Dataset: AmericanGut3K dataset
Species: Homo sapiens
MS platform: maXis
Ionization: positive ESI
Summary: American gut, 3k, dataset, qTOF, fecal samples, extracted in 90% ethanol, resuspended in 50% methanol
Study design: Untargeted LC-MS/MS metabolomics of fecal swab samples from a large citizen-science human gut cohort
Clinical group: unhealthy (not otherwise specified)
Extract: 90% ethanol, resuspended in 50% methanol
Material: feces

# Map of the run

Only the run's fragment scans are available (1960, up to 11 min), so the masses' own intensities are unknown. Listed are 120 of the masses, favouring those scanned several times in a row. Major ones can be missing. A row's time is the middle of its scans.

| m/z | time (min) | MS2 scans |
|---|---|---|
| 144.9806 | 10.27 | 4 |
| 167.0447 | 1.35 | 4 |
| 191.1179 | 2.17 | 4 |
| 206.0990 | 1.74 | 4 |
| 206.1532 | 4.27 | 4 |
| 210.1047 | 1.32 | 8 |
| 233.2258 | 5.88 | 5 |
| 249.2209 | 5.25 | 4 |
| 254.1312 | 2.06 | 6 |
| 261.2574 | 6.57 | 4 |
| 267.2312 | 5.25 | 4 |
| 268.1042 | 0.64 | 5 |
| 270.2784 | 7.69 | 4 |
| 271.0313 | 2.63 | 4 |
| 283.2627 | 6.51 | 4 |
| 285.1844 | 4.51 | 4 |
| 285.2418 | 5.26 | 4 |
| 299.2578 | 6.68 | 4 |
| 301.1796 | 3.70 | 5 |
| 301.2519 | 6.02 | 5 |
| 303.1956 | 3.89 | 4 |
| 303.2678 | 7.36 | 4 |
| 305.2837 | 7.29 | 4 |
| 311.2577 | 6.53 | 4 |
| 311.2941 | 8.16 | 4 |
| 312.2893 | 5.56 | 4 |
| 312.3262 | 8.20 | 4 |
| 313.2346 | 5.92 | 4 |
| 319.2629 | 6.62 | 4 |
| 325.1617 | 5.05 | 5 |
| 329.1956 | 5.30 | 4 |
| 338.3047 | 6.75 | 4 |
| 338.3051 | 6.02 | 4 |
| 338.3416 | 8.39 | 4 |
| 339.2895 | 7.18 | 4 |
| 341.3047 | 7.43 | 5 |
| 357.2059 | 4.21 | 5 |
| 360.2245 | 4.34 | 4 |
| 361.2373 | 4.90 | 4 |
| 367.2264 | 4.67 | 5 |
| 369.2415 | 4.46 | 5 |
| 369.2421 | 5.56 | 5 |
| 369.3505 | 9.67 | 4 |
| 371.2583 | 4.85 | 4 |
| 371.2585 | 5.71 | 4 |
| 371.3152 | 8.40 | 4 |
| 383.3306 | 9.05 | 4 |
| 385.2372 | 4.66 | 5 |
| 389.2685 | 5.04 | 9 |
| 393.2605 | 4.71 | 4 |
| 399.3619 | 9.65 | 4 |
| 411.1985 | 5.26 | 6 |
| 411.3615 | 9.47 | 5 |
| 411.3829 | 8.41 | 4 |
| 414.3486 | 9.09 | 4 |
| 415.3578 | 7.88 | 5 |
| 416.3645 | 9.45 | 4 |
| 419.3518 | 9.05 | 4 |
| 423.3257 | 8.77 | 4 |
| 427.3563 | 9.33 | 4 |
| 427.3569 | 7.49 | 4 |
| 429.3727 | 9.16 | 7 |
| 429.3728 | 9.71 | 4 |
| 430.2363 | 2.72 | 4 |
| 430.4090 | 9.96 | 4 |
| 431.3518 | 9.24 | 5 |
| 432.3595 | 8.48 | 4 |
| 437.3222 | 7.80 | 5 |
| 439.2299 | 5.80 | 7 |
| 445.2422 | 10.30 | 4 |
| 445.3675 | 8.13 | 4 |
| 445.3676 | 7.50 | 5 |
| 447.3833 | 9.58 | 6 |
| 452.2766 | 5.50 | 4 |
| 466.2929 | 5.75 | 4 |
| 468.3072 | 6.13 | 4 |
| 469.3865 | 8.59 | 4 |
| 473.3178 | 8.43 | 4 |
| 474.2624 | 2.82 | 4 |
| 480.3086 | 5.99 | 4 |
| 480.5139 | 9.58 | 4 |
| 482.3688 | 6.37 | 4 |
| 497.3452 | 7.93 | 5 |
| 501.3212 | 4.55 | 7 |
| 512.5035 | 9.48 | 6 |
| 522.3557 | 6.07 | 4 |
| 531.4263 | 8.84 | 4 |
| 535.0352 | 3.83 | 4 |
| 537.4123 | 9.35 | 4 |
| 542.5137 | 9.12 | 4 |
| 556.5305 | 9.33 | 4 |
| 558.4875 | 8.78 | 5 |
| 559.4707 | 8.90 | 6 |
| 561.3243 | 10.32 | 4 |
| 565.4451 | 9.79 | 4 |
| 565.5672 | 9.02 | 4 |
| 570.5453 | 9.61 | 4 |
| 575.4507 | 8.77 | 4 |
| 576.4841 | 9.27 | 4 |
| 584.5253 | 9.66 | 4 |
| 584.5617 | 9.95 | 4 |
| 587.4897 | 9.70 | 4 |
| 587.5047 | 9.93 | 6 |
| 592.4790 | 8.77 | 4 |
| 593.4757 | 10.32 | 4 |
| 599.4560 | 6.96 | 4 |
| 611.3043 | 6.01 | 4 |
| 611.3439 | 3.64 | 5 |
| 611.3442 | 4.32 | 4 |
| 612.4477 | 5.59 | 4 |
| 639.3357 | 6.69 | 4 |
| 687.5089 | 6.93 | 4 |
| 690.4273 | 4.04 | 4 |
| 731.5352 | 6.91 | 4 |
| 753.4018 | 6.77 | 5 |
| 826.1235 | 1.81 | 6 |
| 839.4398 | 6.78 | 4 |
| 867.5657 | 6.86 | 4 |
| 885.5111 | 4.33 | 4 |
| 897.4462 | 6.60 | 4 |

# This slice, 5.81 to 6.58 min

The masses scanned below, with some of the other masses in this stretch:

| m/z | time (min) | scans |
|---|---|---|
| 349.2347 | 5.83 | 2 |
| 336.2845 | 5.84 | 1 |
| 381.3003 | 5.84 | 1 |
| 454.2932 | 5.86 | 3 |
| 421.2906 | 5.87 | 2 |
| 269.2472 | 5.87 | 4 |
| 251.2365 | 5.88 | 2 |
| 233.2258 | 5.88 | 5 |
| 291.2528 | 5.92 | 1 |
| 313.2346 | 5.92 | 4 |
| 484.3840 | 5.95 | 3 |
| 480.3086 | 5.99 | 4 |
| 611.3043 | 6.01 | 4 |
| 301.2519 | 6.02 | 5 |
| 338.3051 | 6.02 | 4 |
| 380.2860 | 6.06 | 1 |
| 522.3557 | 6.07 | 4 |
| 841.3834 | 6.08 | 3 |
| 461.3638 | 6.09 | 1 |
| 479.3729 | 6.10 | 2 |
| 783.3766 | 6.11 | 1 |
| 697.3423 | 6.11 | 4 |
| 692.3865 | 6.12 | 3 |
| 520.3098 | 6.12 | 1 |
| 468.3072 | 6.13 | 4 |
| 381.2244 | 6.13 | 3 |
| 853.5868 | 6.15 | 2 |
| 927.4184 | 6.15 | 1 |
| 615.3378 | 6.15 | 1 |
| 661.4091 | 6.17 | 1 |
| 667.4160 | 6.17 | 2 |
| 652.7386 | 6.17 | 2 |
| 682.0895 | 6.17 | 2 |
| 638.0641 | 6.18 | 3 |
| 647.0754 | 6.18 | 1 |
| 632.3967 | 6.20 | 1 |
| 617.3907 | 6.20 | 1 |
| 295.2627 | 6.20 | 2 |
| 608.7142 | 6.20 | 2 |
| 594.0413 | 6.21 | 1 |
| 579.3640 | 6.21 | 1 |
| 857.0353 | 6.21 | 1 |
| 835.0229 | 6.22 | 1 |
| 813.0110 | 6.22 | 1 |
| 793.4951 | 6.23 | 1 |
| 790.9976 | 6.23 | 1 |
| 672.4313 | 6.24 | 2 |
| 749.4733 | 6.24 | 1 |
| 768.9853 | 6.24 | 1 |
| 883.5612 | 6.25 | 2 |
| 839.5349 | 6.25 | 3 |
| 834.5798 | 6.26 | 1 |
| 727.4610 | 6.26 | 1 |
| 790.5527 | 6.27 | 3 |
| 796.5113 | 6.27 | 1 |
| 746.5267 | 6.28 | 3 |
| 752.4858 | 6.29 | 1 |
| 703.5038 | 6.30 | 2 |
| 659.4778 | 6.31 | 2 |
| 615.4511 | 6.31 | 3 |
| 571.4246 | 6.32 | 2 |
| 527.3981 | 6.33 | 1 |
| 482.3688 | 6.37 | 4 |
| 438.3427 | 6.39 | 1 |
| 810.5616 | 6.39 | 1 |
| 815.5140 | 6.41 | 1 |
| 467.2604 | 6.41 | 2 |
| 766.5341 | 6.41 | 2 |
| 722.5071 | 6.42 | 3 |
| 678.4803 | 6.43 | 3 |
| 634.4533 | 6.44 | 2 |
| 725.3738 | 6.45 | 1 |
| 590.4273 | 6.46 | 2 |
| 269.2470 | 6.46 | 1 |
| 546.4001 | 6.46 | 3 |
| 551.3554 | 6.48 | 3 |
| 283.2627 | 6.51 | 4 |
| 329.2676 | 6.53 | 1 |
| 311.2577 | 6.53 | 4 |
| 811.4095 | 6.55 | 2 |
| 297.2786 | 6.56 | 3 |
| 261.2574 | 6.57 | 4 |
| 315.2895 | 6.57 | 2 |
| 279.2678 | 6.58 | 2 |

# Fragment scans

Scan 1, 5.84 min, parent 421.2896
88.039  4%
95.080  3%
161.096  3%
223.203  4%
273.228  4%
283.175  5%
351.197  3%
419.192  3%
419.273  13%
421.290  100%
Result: Fragments with one fitting formula: 88.039 C3H6NO2+. No confident formula. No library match.

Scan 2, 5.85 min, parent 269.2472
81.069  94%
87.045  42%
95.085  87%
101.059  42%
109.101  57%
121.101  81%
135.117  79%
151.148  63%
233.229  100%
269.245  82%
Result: Composition C17H33O2+; not identified further. Estimated probability 1.00.
Annotated peaks: m/z 81.069 C6H9+; m/z 95.085 C7H11+; m/z 101.059 C5H9O2+; m/z 109.101 C8H13+; m/z 121.101 C9H13+; m/z 135.117 C10H15+; m/z 151.148 C11H19+; m/z 269.245 C17H33O2+ precursor

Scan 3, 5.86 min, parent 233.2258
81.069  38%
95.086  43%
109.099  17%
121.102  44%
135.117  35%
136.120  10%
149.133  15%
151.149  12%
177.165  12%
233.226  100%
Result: Composition C17H29+; not identified further. This scan alone may not settle the call.

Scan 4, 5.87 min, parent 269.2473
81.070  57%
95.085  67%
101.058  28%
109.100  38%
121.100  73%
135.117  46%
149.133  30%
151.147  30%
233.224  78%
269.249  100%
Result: Fragments with one fitting formula: 151.147 C11H19+, 95.085 C7H11+, 81.070 C6H9+. No confident formula. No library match.

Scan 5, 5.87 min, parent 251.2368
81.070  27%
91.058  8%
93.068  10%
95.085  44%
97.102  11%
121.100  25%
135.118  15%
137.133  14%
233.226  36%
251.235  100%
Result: Composition C17H31O+; not identified further. Estimated probability 1.00.
Annotated peaks: m/z 81.070 C6H9+; m/z 95.085 C7H11+; m/z 97.102 C7H13+; m/z 121.100 C9H13+; m/z 233.226 C17H29+; m/z 251.235 C17H31O+ precursor

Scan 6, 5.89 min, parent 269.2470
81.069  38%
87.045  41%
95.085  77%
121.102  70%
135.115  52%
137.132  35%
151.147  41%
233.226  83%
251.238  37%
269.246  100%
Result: Composition C17H33O2+; not identified further. Estimated probability 1.00.
Annotated peaks: m/z 81.069 C6H9+; m/z 95.085 C7H11+; m/z 135.115 C10H15+; m/z 137.132 C10H17+; m/z 151.147 C11H19+; m/z 233.226 C17H29+; m/z 269.246 C17H33O2+ precursor

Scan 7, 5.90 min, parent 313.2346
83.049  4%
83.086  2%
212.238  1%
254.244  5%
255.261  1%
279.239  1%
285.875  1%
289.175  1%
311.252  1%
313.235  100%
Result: Composition C16H34NaO4+; not identified further. This ion alone may not settle the call.

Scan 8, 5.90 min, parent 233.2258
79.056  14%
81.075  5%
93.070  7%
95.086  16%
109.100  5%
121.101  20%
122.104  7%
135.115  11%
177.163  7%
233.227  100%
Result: Precursor loses C4H8 to 177.163. Fragments with one fitting formula: 121.101 C9H13+, 95.086 C7H11+, 93.070 C7H9+. No confident formula. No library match.

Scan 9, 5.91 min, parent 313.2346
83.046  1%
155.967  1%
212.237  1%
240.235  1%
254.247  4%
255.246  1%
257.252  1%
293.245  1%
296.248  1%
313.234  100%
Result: Composition C16H34NaO4+; not identified further. This ion alone may not settle the call.

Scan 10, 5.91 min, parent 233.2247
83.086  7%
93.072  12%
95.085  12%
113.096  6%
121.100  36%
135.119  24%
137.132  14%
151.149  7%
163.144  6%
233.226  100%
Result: Composition C17H29+; not identified further. This scan alone may not settle the call.

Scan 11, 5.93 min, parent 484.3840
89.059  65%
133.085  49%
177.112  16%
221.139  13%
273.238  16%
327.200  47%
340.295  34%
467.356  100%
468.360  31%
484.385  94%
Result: Tentatively CCCCCCCCCCOCCOCCOCCOCCOCCOCCOCCO or a related isomer (C24H50O8, [M+NH4]+). Estimated probability 0.56. Class: Organooxygen compounds.
Annotated peaks: m/z 89.059 C4H9O2+; m/z 133.085 C6H13O3+; m/z 177.112 C8H17O4+; m/z 221.139 C13H19NO2+•; m/z 327.200 C14H31O8+; m/z 467.356 C24H51O8+; m/z 484.385 C24H54NO8+ precursor

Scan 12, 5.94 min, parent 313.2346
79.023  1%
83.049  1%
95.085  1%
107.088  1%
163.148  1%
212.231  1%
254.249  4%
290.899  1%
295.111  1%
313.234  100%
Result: Composition C16H34NaO4+; not identified further. This ion alone may not settle the call.

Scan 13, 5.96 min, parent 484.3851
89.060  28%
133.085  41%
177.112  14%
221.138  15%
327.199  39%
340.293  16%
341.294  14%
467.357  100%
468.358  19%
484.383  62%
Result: Tentatively CCCCCCCCCCOCCOCCOCCOCCOCCOCCOCCO or a related isomer (C24H50O8, [M+NH4]+). Estimated probability 0.55. Class: Organooxygen compounds.
Annotated peaks: m/z 133.085 C6H13O3+; m/z 177.112 C8H17O4+; m/z 221.138 C10H21O5+; m/z 327.199 C14H31O8+; m/z 467.357 C24H51O8+; m/z 484.383 C24H54NO8+ precursor

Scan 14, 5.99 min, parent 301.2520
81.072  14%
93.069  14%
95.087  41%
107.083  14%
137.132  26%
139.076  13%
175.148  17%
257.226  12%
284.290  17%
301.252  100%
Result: Composition C21H33O+; not identified further.

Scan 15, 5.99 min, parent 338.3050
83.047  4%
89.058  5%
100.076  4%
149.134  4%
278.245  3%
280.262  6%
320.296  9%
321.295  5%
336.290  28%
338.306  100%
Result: Composition C21H40NO2+; not identified further. This scan alone may not settle the call.

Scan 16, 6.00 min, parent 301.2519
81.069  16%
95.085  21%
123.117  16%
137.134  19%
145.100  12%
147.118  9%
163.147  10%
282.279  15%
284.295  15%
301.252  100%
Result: Composition C21H33O+; not identified further. Estimated probability 1.00.
Annotated peaks: m/z 81.069 C6H9+; m/z 95.085 C7H11+; m/z 123.117 C9H15+; m/z 145.100 C11H13+; m/z 163.147 C12H19+; m/z 301.252 C21H33O+ precursor
Possible structures for C21H32O [M+H]+ (probability): Allylestrenol, C=CCC1(O)CCC2C3CCC4=CCCCC4C3CCC21C, p=26%; other, p=74%

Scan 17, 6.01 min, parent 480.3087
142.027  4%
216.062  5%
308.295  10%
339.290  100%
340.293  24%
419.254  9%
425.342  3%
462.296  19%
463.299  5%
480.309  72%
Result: Fragments are those of a lysophosphatidylethanolamine. Mass fits LPE 18:1, C23H46NO7P, as [M+H]+.
Annotated peaks: m/z 142.027 C2H9NO4P+; m/z 216.062 C5H15NO6P+; m/z 308.295 C20H38NO+; m/z 339.290 C21H39O3+; m/z 419.254 C21H40O6P+; m/z 462.296 C23H45NO6P+; m/z 480.309 C23H47NO7P+ precursor

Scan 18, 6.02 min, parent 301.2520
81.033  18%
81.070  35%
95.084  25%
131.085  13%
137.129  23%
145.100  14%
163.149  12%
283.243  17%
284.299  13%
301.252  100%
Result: Composition C21H33O+; not identified further. Estimated probability 1.00.
Annotated peaks: m/z 81.033 C5H5O+; m/z 81.070 C6H9+; m/z 131.085 C10H11+; m/z 145.100 C11H13+; m/z 283.243 C21H31+; m/z 301.252 C21H33O+ precursor
Possible structures for C21H32O [M+H]+ (probability): Allylestrenol, C=CCC1(O)CCC2C3CCC4=CCCCC4C3CCC21C, p=26%; 17-Ethynyl-5alpha-androstan-17beta-ol, C#CC1(O)CCC2C3CCC4CCCCC4(C)C3CCC21C, p=12%; CC1(C)CCCC2(C)C1CCC13CC4(CCCC41)C(=O)CC23, p=8%; CC=CC1(C)C(=CC=O)CCC2C1CCC1(C)C(C)CCC21, p=6%; other, p=48%

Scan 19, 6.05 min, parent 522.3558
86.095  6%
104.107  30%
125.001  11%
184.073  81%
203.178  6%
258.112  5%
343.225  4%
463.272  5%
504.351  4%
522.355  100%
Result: Level 3: LPC 18:1 | C26H52NO7P | [M+H]+.
Annotated peaks: m/z 86.095 C5H12N+; m/z 104.107 C5H14NO+; m/z 184.073 C5H15NO4P+; m/z 203.178 C15H23+; m/z 343.225 C15H36O6P+; m/z 522.355 C26H53NO7P+ precursor

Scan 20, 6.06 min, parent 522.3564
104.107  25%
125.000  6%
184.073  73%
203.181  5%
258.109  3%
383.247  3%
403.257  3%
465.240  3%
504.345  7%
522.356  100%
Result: LPC 18:1, C26H52NO7P, [M+H]+; lysophosphatidylcholine by its class-specific fragments. The chain is known only by its carbons and double bonds.
Annotated peaks: m/z 104.107 C5H14NO+; m/z 125.000 C2H6O4P+; m/z 184.073 C5H15NO4P+; m/z 258.109 C8H21NO6P+; m/z 403.257 C21H40O5P+; m/z 504.345 C26H51NO6P+; m/z 522.356 C26H53NO7P+ precursor

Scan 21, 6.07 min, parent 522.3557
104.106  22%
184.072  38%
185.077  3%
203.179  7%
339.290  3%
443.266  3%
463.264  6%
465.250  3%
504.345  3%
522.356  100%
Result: LPC 18:1, C26H52NO7P, [M+H]+; lysophosphatidylcholine by its class-specific fragments.
Annotated peaks: m/z 104.106 C5H14NO+; m/z 184.072 C5H15NO4P+; m/z 203.179 C15H23+; m/z 339.290 C21H39O3+; m/z 504.345 C26H51NO6P+; m/z 522.356 C26H53NO7P+ precursor

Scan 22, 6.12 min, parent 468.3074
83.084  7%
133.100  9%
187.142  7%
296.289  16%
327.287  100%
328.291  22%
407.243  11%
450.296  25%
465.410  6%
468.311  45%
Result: LPE 17:0, C22H46NO7P, [M+H]+; lysophosphatidylethanolamine by its class-specific fragments.
Annotated peaks: m/z 83.084 C6H11+; m/z 133.100 C10H13+; m/z 327.287 C20H39O3+; m/z 450.296 C22H45NO6P+; m/z 468.311 C22H47NO7P+ precursor

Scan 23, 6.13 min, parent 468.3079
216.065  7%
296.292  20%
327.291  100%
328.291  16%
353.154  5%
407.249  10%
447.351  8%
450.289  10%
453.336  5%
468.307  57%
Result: Lipid: LPE 17:0 (C22H46NO7P, [M+H]+).
Annotated peaks: m/z 296.292 C19H38NO+; m/z 468.307 C22H47NO7P+ precursor

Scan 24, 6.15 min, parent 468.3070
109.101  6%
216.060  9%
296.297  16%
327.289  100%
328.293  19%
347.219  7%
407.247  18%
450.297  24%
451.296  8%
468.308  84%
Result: lysophosphatidylethanolamine; LPE 17:0; C22H46NO7P; [M+H]+.
Annotated peaks: m/z 109.101 C8H13+; m/z 327.289 C20H39O3+; m/z 450.297 C22H45NO6P+; m/z 468.308 C22H47NO7P+ precursor

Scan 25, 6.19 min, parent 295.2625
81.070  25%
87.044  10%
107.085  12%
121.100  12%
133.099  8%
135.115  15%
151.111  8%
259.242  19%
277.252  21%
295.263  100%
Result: Composition C19H35O2+; not identified further. Estimated probability 0.99.
Annotated peaks: m/z 81.070 C6H9+; m/z 87.044 C4H7O2+; m/z 107.085 C8H11+; m/z 121.100 C9H13+; m/z 135.115 C10H15+; m/z 151.111 C10H15O+; m/z 259.242 C19H31+; m/z 277.252 C19H33O+; m/z 295.263 C19H35O2+ precursor

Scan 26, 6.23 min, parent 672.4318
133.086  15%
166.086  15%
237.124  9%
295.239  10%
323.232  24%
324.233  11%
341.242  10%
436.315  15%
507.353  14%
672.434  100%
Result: Likely formula C36H57N5O7 ([M+H]+, ion C36H58N5O7+). Estimated probability 0.97. Class: Peptidomimetics.
Annotated peaks: m/z 166.086 C9H12NO2+; m/z 237.124 C15H15N3+•; m/z 295.239 C22H31+; m/z 323.232 C18H31N2O3+; m/z 341.242 C18H33N2O4+; m/z 436.315 C24H42N3O4+

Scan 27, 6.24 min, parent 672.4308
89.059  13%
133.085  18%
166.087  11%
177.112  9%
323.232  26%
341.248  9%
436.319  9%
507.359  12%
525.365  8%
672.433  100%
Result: Likely formula C36H57N5O7 ([M+H]+, ion C36H58N5O7+). Estimated probability 0.98. Class: Peptidomimetics.
Annotated peaks: m/z 166.087 C9H12NO2+; m/z 323.232 C18H31N2O3+; m/z 341.248 C23H33O2+; m/z 436.319 C29H42NO2+; m/z 672.433 C36H58N5O7+ precursor

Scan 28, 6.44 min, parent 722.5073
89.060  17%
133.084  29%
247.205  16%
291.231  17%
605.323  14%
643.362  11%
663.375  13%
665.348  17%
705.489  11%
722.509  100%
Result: Fragments with one fitting formula: 89.060 C4H9O2+. Commonly read as 89.060 (polyethylene glycol unit), though other structures fit. No confident formula. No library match.

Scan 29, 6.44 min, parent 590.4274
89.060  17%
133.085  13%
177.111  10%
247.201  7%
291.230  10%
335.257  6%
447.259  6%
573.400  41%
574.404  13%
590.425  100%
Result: Likely formula C31H56O9 ([M+NH4]+, ion C31H60NO9+). Estimated probability 0.76.
Annotated peaks: m/z 291.230 C19H31O2+; m/z 447.259 C22H39O9+; m/z 573.400 C31H57O9+; m/z 590.425 C31H60NO9+ precursor
Possible structures for C31H56O9 [M+NH4]+ (probability): CCCCCCC(C)(C)c1ccc(OCCOCCOCCOCCOCCOCCOCCOCCO)cc1, p=19%; CCCCCCCCCc1ccc(OCCOCCOCCOCCOCCOCCOCCOCCO)cc1, p=18%; other, p=63%

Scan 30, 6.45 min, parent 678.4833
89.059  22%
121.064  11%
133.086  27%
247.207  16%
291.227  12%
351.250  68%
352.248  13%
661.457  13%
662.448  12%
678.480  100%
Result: Likely formula C35H64O11 ([M+NH4]+, ion C35H68NO11+). This scan alone may not settle the call. Estimated probability 0.83.
Annotated peaks: m/z 89.059 C4H9O2+; m/z 121.064 C8H9O+; m/z 133.086 C6H13O3+; m/z 351.250 C21H35O4+; m/z 352.248 C20H34NO4+; m/z 662.448 C34H64NO11+; m/z 678.480 C35H68NO11+ precursor
Possible structures for C35H64O11 [M+NH4]+ (probability): CCCCCCCCCc1ccc(OCCOCCOCCOCCOCCOCCOCCOCCOCCOCCO)cc1, p=16%; CCCCCCC(C)(C)c1ccc(OCCOCCOCCOCCOCCOCCOCCOCCOCCOCCO)cc1, p=16%; CCCCCCCCCc1ccccc1OCCOCCOCCOCCOCCOCCOCCOCCOCCOCCO, p=3%; other, p=65%

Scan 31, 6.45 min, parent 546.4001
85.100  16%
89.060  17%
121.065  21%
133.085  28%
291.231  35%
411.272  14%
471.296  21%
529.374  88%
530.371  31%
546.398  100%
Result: Likely formula C29H52O8 ([M+NH4]+, ion C29H56NO8+). Estimated probability 0.86.
Annotated peaks: m/z 85.100 C6H13+; m/z 121.065 C8H9O+; m/z 291.231 C19H31O2+; m/z 529.374 C29H53O8+; m/z 546.398 C29H56NO8+ precursor
Possible structures for C29H52O8 [M+NH4]+ (probability): CCCCCCC(C)(C)c1ccc(OCCOCCOCCOCCOCCOCCOCCO)cc1, p=21%; CCCCCCCCCc1ccc(OCCOCCOCCOCCOCCOCCOCCO)cc1, p=12%; other, p=67%

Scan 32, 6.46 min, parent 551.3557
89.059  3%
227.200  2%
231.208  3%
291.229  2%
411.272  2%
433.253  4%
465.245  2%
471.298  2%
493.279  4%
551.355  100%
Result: Elutes with scan 31, and the two masses fit one molecule, C29H52O8, as [M+NH4]+ there and [M+Na]+ here. That would make the ion C29H52NaO8+.
Annotated peaks: m/z 227.200 C14H27O2+; m/z 433.253 C23H38NaO6+; m/z 465.245 C23H38NaO8+; m/z 551.355 C29H52NaO8+ precursor

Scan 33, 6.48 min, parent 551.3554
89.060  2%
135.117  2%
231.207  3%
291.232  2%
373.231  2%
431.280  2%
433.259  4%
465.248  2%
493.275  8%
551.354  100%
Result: Appears at about the same time as scan 31, and together they fit one molecule, C29H52O8, as [M+NH4]+ there and [M+Na]+ here. The ion is then C29H52NaO8+.
Annotated peaks: m/z 135.117 C10H15+; m/z 291.232 C19H31O2+; m/z 373.231 C21H34NaO4+; m/z 431.280 C26H39O5+; m/z 493.275 C25H42NaO8+; m/z 551.354 C29H52NaO8+ precursor

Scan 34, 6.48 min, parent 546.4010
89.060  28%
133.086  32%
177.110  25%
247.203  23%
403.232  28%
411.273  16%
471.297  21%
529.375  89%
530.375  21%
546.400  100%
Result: Ion formula probably C29H56NO8+.

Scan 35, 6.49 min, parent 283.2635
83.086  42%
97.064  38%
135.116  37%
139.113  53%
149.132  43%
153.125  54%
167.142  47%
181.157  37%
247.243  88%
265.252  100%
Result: Composition C18H35O2+; not identified further. Estimated probability 1.00.
Annotated peaks: m/z 83.086 C6H11+; m/z 97.064 C6H9O+; m/z 135.116 C10H15+; m/z 149.132 C11H17+; m/z 167.142 C11H19O+; m/z 181.157 C12H21O+; m/z 265.252 C18H33O+

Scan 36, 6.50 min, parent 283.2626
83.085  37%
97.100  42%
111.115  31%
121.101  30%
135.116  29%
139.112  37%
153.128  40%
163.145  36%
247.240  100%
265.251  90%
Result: Composition C18H35O2+; not identified further. Estimated probability 1.00.
Annotated peaks: m/z 83.085 C6H11+; m/z 97.100 C7H13+; m/z 121.101 C9H13+; m/z 135.116 C10H15+; m/z 139.112 C9H15O+; m/z 247.240 C18H31+; m/z 265.251 C18H33O+

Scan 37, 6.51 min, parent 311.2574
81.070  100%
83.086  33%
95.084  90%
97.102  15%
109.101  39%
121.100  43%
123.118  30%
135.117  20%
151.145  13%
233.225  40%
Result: Composition C19H35O3+; not identified further. Estimated probability 1.00. Class: Fatty Acyls.
Annotated peaks: m/z 81.070 C6H9+; m/z 83.086 C6H11+; m/z 95.084 C7H11+; m/z 109.101 C8H13+; m/z 121.100 C9H13+; m/z 135.117 C10H15+; m/z 233.225 C17H29+

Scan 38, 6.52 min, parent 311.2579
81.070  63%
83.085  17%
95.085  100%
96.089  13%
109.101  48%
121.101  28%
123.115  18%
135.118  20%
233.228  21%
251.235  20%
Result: Composition C19H35O3+; not identified further. Estimated probability 1.00. Class: Fatty Acyls.
Annotated peaks: m/z 81.070 C6H9+; m/z 83.085 C6H11+; m/z 95.085 C7H11+; m/z 109.101 C8H13+; m/z 121.101 C9H13+; m/z 123.115 C9H15+; m/z 251.235 C17H31O+

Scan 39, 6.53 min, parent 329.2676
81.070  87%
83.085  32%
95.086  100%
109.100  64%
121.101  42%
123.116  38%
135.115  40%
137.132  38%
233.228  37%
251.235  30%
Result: Tentatively Avocadene 1-acetate, C=CCCCCCCCCCCCC(O)CC(O)COC(C)=O or a related isomer (C19H36O4, [M+H]+). Estimated probability 0.67. Class: Fatty Acyls.
Annotated peaks: m/z 81.070 C6H9+; m/z 83.085 C6H11+; m/z 95.086 C7H11+; m/z 109.100 C8H13+; m/z 121.101 C9H13+; m/z 123.116 C9H15+; m/z 137.132 C10H17+; m/z 251.235 C17H31O+

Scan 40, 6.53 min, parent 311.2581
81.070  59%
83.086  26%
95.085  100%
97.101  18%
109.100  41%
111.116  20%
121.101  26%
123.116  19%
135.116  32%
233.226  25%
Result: Appears at about the same time as scan 39, and together they fit one molecule, C19H36O4, as [M+H]+ there and [M+H-H2O]+ here. The ion is then C19H35O3+.
Annotated peaks: m/z 81.070 C6H9+; m/z 83.086 C6H11+; m/z 95.085 C7H11+; m/z 97.101 C7H13+; m/z 109.100 C8H13+; m/z 111.116 C8H15+; m/z 121.101 C9H13+; m/z 123.116 C9H15+; m/z 135.116 C10H15+; m/z 233.226 C17H29+

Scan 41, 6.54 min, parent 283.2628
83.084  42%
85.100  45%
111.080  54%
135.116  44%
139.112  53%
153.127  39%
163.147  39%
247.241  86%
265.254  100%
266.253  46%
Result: Composition C18H35O2+; not identified further. Estimated probability 1.00.
Annotated peaks: m/z 83.084 C6H11+; m/z 85.100 C6H13+; m/z 111.080 C7H11O+; m/z 135.116 C10H15+; m/z 139.112 C9H15O+; m/z 153.127 C10H17O+; m/z 247.241 C18H31+

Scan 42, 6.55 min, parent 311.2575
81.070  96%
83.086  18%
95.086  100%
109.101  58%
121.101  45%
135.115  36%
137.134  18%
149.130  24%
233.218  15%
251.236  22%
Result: Elutes with scan 39, and the two masses fit one molecule, C19H36O4, as [M+H]+ there and [M+H-H2O]+ here. That would make the ion C19H35O3+.
Annotated peaks: m/z 81.070 C6H9+; m/z 83.086 C6H11+; m/z 95.086 C7H11+; m/z 109.101 C8H13+; m/z 121.101 C9H13+; m/z 135.115 C10H15+; m/z 251.236 C17H31O+

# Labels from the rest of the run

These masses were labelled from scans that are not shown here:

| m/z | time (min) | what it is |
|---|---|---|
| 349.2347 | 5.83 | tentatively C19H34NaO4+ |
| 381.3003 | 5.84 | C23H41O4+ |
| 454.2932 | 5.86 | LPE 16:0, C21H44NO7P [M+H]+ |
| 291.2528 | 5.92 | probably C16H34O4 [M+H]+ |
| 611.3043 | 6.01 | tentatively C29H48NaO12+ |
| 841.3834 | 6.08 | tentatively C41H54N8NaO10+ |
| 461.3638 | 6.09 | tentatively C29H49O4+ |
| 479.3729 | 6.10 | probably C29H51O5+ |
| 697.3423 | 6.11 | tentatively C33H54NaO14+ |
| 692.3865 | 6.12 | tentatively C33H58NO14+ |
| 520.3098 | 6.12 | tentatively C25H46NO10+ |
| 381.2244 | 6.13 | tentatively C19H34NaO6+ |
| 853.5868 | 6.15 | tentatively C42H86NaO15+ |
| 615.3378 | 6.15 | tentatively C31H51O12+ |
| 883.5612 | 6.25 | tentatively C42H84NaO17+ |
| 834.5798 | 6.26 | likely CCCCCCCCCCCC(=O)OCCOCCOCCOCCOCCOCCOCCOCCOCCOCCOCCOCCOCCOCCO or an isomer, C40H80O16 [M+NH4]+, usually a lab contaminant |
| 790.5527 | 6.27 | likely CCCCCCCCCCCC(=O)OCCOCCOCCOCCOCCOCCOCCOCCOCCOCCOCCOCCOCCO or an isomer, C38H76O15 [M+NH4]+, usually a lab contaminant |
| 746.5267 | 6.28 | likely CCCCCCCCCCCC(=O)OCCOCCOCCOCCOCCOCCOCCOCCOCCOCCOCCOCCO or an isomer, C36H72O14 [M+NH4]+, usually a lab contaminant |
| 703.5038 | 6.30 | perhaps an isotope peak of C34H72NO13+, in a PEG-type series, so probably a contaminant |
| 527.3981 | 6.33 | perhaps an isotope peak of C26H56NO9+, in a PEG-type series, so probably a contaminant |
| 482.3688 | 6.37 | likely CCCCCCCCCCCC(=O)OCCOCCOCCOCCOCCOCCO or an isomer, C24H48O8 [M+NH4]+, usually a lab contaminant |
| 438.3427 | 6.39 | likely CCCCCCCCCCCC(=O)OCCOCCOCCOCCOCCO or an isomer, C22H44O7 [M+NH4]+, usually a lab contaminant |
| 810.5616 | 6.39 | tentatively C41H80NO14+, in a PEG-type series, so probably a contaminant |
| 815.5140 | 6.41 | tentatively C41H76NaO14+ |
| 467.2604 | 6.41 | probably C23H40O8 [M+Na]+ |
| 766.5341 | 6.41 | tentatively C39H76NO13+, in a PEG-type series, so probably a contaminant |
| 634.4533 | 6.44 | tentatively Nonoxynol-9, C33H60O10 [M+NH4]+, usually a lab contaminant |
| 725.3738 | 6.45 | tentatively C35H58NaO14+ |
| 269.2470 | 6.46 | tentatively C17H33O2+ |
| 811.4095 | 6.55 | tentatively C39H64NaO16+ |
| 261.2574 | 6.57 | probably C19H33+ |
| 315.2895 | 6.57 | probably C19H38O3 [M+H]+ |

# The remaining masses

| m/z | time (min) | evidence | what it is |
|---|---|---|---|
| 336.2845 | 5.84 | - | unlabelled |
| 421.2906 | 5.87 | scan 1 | unlabelled |
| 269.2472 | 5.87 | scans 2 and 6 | C17H33O2+ |
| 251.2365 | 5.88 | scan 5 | C17H31O+ |
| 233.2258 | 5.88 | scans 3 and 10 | probably C17H29+ |
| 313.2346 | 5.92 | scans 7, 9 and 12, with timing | probably [M+Na]+ of the molecule that gives 291.2528 (C16H34O4) |
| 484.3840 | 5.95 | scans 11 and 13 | tentatively CCCCCCCCCCOCCOCCOCCOCCOCCOCCOCCO or an isomer, C24H50O8 [M+NH4]+, usually a lab contaminant |
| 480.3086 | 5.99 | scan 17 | LPE 18:1, C23H46NO7P [M+H]+ |
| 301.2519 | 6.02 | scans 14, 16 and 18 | probably C21H33O+ |
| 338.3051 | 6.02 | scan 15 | probably C21H40NO2+ |
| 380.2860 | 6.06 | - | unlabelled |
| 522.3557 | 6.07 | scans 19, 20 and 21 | LPC 18:1, C26H52NO7P [M+H]+ |
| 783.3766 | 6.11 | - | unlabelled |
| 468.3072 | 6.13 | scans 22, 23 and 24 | LPE 17:0, C22H46NO7P [M+H]+ |
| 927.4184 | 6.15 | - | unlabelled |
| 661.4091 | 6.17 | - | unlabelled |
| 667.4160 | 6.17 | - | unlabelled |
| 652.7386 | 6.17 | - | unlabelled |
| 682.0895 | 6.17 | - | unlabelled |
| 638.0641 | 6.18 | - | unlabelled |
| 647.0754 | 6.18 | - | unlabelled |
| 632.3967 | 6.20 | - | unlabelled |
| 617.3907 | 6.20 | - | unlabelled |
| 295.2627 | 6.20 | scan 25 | C19H35O2+ |
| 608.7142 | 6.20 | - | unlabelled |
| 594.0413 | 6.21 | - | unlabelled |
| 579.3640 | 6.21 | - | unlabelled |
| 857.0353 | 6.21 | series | likely an ethoxylated polymer, in a series 44.026 Da apart in neutral mass |
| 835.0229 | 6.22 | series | likely an ethoxylated polymer, in a series 44.026 Da apart in neutral mass |
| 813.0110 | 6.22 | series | likely an ethoxylated polymer, in a series 44.026 Da apart in neutral mass |
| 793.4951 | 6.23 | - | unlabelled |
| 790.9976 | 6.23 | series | likely an ethoxylated polymer, in a series 44.026 Da apart in neutral mass |
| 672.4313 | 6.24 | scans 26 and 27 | probably C36H57N5O7 [M+H]+ |
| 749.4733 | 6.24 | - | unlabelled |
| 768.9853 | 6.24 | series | likely an ethoxylated polymer, in a series 44.026 Da apart in neutral mass |
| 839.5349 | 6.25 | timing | probably [M+Na]+ of the molecule that gives 834.5798 (C40H80O16), usually a lab contaminant |
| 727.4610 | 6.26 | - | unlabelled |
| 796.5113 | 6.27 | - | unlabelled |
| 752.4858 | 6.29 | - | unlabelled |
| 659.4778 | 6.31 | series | likely an ethoxylated polymer, in a series 44.026 Da apart in neutral mass |
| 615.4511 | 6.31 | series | likely an ethoxylated polymer, in a series 44.026 Da apart in neutral mass |
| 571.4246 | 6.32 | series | likely an ethoxylated polymer, in a series 44.026 Da apart in neutral mass |
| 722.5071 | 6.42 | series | likely an ethoxylated polymer, in a series 44.026 Da apart in neutral mass |
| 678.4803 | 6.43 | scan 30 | probably C35H64O11 [M+NH4]+, in a PEG-type series, so probably a contaminant |
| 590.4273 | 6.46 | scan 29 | probably C31H56O9 [M+NH4]+, in a PEG-type series, so probably a contaminant |
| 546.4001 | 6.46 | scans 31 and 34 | probably C29H52O8 [M+NH4]+, in a PEG-type series, so probably a contaminant |
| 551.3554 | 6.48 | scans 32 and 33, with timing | probably [M+Na]+ of the molecule that gives 546.4001 (C29H52O8), in a PEG-type series, so probably a contaminant |
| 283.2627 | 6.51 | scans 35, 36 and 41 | C18H35O2+ |
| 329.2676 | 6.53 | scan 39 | tentatively Avocadene 1-acetate or an isomer, C19H36O4 [M+H]+ |
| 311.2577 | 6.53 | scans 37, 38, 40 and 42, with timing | probably [M+H-H2O]+ of the molecule that gives 329.2676 (tentatively Avocadene 1-acetate or an isomer) |
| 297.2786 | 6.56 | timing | probably [M+H-H2O]+ of the molecule that gives 315.2895 (C19H38O3) |
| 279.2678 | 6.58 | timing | probably [M+H-2H2O]+ of the molecule that gives 315.2895 (C19H38O3) |

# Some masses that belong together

- At 5.92 min, 2 masses probably come from one molecule, C16H34O4: 291.2528 [M+H]+ and 313.2346 [M+Na]+.
- At 6.26 min, 2 masses probably come from one molecule, likely CCCCCCCCCCCC(=O)OCCOCCOCCOCCOCCOCCOCCOCCOCCOCCOCCOCCOCCOCCO or an isomer (C40H80O16), usually a lab contaminant: 834.5798 [M+NH4]+ and 839.5349 [M+Na]+.
- At 6.46 min, 2 masses probably come from one molecule, C29H52O8, in a PEG-type series, so probably a contaminant: 546.4001 [M+NH4]+ and 551.3554 [M+Na]+.
- At 6.53 min, 2 masses probably come from one molecule, tentatively Avocadene 1-acetate or an isomer (C19H36O4): 329.2676 [M+H]+ and 311.2577 [M+H-H2O]+.
- At 6.57 min, 3 masses probably come from one molecule, C19H38O3: 315.2895 [M+H]+, 297.2786 [M+H-H2O]+ and 279.2678 [M+H-2H2O]+.